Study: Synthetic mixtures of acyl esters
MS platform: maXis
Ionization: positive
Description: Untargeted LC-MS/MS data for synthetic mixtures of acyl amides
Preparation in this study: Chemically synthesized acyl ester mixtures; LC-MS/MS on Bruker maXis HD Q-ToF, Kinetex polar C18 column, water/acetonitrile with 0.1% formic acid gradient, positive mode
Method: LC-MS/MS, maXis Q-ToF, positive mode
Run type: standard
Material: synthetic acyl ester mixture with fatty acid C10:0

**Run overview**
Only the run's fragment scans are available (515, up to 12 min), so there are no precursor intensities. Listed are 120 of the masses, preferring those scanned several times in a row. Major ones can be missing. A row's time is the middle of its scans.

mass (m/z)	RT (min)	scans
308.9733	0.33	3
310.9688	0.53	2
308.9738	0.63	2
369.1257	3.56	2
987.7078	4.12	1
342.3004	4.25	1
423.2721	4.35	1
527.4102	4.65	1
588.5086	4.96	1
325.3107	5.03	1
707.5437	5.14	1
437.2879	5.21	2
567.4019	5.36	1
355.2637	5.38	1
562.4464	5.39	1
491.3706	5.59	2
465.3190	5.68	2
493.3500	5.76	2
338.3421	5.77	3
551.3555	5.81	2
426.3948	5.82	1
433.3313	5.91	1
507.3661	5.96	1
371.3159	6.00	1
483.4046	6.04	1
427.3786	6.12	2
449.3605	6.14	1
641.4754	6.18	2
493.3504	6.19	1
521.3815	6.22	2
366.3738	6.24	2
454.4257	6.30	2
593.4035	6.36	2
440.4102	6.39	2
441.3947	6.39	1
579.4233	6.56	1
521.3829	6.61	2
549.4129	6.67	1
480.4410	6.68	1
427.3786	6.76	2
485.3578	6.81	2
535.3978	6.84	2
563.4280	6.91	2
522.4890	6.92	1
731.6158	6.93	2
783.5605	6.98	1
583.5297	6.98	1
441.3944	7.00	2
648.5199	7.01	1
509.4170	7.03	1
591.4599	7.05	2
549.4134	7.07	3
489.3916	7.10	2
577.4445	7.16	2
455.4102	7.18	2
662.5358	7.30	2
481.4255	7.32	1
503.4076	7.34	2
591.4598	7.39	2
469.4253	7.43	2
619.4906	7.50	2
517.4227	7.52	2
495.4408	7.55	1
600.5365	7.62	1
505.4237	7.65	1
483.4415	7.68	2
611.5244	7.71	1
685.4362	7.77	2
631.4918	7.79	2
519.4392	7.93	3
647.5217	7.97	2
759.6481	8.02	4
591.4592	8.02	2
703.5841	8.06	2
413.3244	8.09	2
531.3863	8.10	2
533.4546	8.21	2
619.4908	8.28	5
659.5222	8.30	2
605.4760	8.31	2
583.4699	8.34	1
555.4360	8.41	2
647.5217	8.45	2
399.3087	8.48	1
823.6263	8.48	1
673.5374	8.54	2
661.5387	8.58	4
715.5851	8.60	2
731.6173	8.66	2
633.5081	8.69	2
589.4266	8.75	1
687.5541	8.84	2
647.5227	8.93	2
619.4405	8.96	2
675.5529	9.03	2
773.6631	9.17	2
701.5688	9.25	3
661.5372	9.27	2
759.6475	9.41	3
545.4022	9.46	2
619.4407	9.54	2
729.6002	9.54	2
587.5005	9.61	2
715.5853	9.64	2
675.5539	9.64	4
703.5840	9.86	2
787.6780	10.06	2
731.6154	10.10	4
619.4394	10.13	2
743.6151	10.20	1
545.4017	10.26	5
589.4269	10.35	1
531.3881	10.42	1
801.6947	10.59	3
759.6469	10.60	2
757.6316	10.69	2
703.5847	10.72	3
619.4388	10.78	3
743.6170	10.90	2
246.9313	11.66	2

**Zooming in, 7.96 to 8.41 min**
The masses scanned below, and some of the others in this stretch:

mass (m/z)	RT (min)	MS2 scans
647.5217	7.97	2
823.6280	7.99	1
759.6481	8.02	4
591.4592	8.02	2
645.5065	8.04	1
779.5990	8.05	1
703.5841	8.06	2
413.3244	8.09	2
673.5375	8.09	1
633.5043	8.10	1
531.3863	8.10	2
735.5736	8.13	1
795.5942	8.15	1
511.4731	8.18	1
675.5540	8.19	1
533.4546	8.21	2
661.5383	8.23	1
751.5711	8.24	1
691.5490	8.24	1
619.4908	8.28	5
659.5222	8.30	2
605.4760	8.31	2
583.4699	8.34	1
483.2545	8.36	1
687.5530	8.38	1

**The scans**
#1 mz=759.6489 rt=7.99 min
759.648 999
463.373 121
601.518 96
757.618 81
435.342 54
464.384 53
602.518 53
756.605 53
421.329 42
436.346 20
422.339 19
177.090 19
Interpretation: Tentative composition C46H88NaO6+.

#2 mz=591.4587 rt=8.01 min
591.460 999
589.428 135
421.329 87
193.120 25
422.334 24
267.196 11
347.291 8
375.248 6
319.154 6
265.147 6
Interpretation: Tentative composition C34H64NaO6+. This scan alone may not settle the call.

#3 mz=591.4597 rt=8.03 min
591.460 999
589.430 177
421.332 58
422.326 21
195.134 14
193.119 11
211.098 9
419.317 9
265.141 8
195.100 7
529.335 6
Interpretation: Tentative composition C34H64NaO6+. This scan alone may not settle the call.

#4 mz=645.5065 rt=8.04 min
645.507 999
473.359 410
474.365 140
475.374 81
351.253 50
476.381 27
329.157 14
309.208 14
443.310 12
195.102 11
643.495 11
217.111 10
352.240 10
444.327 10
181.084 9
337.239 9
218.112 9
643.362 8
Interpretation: Tentative composition C38H70NaO6+. This scan alone may not settle the call.
Peak formulas, by exact mass:
  351.253: C21H35O4+
  473.359: C28H50NaO4+
  645.507: C38H70NaO6+ precursor

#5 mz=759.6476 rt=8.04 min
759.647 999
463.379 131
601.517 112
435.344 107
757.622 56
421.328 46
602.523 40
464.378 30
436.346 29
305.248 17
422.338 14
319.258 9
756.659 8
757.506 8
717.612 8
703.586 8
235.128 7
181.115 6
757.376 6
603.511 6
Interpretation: Tentative composition C46H88NaO6+.
Peak formulas, by exact mass:
  305.248: C20H33O2+
  421.328: C24H46NaO4+
  422.338: C26H46O4+•
  435.344: C25H48NaO4+
  463.379: C29H51O4+
  601.517: C37H70NaO4+
  703.586: C42H80NaO6+ loss of C4H8
  759.647: C46H88NaO6+ precursor

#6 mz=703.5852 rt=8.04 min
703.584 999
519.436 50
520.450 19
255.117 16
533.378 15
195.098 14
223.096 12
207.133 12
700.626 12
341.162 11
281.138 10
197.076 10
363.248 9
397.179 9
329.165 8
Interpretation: Tentative composition C42H80NaO6+. This scan alone may not settle the call.

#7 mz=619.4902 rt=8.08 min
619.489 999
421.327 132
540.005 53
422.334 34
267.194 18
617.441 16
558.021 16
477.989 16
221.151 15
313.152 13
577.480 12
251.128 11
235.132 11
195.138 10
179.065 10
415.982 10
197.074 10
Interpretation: Tentative composition C36H68NaO6+. This scan alone may not settle the call.

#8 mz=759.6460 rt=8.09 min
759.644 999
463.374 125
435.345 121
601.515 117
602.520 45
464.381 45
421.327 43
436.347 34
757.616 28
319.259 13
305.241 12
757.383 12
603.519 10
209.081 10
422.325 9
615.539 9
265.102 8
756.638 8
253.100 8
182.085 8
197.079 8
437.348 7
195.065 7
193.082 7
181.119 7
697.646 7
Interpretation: Tentative composition C46H88NaO6+.
Peak formulas, by exact mass:
  195.065: C10H11O4+
  197.079: C8H14NaO4+
  209.081: C11H13O4+
  421.327: C24H46NaO4+
  463.374: C27H52NaO4+
  601.515: C37H70NaO4+
  697.646: C45H86NaO3+ loss of CH2O3
  759.644: C46H88NaO6+ precursor

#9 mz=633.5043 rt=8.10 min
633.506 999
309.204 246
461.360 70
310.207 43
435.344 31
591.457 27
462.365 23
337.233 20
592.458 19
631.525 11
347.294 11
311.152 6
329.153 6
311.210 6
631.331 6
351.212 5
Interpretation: Tentative composition C37H70NaO6+.
Peak formulas, by exact mass:
  309.204: C16H30NaO4+
  347.294: C23H39O2+
  435.344: C25H48NaO4+
  461.360: C27H50NaO4+
  591.457: C34H64NaO6+ loss of C3H6
  633.506: C37H70NaO6+ precursor

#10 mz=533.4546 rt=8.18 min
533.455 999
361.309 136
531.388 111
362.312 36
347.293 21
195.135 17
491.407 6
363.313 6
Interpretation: Tentatively 2-hexadecanoyloxyhexadecanoic acid, CCCCCCCCCCCCCCCC(=O)OC(CCCCCCCCCCCCCC)C(=O)O or a related isomer (C32H62O4, [M+Na]+). Likely class: Fatty Acyls. This ion alone may not settle the call.
Peak formulas, by exact mass:
  195.135: C10H20NaO2+
  347.293: C21H40NaO2+
  361.309: C22H42NaO2+
  491.407: C29H56NaO4+ loss of C3H6
  533.455: C32H62NaO4+ precursor

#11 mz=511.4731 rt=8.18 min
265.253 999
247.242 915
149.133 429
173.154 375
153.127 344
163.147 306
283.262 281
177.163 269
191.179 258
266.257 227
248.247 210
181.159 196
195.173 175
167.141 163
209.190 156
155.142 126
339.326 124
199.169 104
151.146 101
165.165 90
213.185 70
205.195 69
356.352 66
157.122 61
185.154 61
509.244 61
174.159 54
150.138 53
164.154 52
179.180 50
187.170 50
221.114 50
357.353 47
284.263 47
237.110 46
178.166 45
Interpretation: Elutes with scan 10, and the two masses fit one molecule, C32H62O4, as [M+Na]+ there and [M+H]+ here. So this ion is probably C32H63O4+.
Peak formulas, by exact mass:
  149.133: C11H17+
  153.127: C10H17O+
  155.142: C10H19O+
  157.122: C9H17O2+
  163.147: C12H19+
  173.154: C10H21O2+
  179.180: C13H23+
  181.159: C12H21O+
  185.154: C11H21O2+
  187.170: C11H23O2+
  191.179: C14H23+
  195.173: C13H23O+
  199.169: C12H23O2+
  205.195: C15H25+
  209.190: C14H25O+
  213.185: C13H25O2+
  247.242: C18H31+
  265.253: C18H33O+
  283.262: C18H35O2+
  339.326: C22H43O2+

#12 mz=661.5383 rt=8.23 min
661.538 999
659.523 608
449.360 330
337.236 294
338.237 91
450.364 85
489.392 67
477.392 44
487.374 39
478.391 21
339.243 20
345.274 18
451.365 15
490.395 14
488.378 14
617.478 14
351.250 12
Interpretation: Tentative composition C39H74NaO6+.

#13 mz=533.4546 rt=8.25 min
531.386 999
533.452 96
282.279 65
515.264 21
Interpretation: Tentative composition C32H62NaO4+. This scan alone may not settle the call. Much of the strong signal is not assigned to this ion.

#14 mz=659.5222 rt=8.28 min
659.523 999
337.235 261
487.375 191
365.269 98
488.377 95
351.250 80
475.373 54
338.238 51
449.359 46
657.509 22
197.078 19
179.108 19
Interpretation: Tentative composition C39H72NaO6+.
Peak formulas, by exact mass:
  197.078: C8H14NaO4+
  337.235: C18H34NaO4+
  351.250: C19H36NaO4+
  365.269: C22H37O4+
  449.359: C26H50NaO4+
  487.375: C29H52NaO4+
  659.523: C39H72NaO6+ precursor

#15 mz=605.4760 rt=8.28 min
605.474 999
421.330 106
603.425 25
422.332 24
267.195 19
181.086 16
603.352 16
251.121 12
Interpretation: Tentative composition C35H66NaO6+.
Peak formulas, by exact mass:
  181.086: C10H13O3+
  267.195: C16H27O3+
  605.474: C35H66NaO6+ precursor

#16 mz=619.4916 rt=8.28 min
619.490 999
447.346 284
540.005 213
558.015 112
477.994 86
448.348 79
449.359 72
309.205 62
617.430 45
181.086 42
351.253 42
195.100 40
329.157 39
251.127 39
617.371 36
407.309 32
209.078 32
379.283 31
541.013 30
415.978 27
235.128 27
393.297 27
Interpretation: Tentative composition C36H68NaO6+.

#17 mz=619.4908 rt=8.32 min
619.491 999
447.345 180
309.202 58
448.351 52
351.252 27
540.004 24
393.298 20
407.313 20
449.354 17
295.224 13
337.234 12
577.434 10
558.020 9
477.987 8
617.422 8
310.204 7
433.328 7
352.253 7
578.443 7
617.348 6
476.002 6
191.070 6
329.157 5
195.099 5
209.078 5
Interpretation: Tentative composition C36H68NaO6+.
Peak formulas, by exact mass:
  295.224: C16H32NaO3+
  337.234: C18H34NaO4+
  351.252: C21H35O4+
  393.298: C22H42NaO4+
  407.313: C23H44NaO4+
  447.345: C26H48NaO4+
  619.491: C36H68NaO6+ precursor

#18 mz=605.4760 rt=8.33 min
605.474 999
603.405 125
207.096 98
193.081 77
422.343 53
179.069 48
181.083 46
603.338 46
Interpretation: Tentative composition C35H66NaO6+. This scan alone may not settle the call.

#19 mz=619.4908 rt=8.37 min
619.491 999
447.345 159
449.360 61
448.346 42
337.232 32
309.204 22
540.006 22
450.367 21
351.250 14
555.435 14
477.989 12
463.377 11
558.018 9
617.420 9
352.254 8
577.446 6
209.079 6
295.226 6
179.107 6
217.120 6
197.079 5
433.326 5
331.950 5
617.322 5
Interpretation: Tentative composition C36H68NaO6+.
Peak formulas, by exact mass:
  309.204: C16H30NaO4+
  351.250: C19H36NaO4+
  447.345: C26H48NaO4+
  449.360: C26H50NaO4+
  619.491: C36H68NaO6+ precursor

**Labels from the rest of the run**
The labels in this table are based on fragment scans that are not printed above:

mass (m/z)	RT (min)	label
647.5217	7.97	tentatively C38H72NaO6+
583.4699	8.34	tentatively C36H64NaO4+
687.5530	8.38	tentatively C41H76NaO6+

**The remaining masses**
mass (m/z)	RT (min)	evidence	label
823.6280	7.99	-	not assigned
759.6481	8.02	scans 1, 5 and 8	tentatively C46H88NaO6+
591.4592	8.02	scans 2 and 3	tentatively C34H64NaO6+
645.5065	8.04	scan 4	tentatively C38H70NaO6+
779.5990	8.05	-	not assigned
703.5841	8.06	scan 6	tentatively C42H80NaO6+
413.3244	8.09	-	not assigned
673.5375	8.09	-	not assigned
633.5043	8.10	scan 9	tentatively C37H70NaO6+
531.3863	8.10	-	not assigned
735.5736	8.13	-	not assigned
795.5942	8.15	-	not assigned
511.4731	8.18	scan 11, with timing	probably [M+H]+ of the molecule that gives 533.4546 (tentatively 2-hexadecanoyloxyhexadecanoic acid or an isomer)
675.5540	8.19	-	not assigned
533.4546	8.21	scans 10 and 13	tentatively 2-hexadecanoyloxyhexadecanoic acid or an isomer, C32H62O4 [M+Na]+
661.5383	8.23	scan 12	tentatively C39H74NaO6+
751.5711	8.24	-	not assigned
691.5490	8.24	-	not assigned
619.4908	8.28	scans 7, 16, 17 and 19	tentatively C36H68NaO6+
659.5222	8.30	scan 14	tentatively C39H72NaO6+
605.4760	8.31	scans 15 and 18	tentatively C35H66NaO6+
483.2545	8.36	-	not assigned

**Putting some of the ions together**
- At 8.21 min, 2 masses probably come from one molecule, tentatively 2-hexadecanoyloxyhexadecanoic acid or an isomer (C32H62O4): 533.4546 [M+Na]+ and 511.4731 [M+H]+.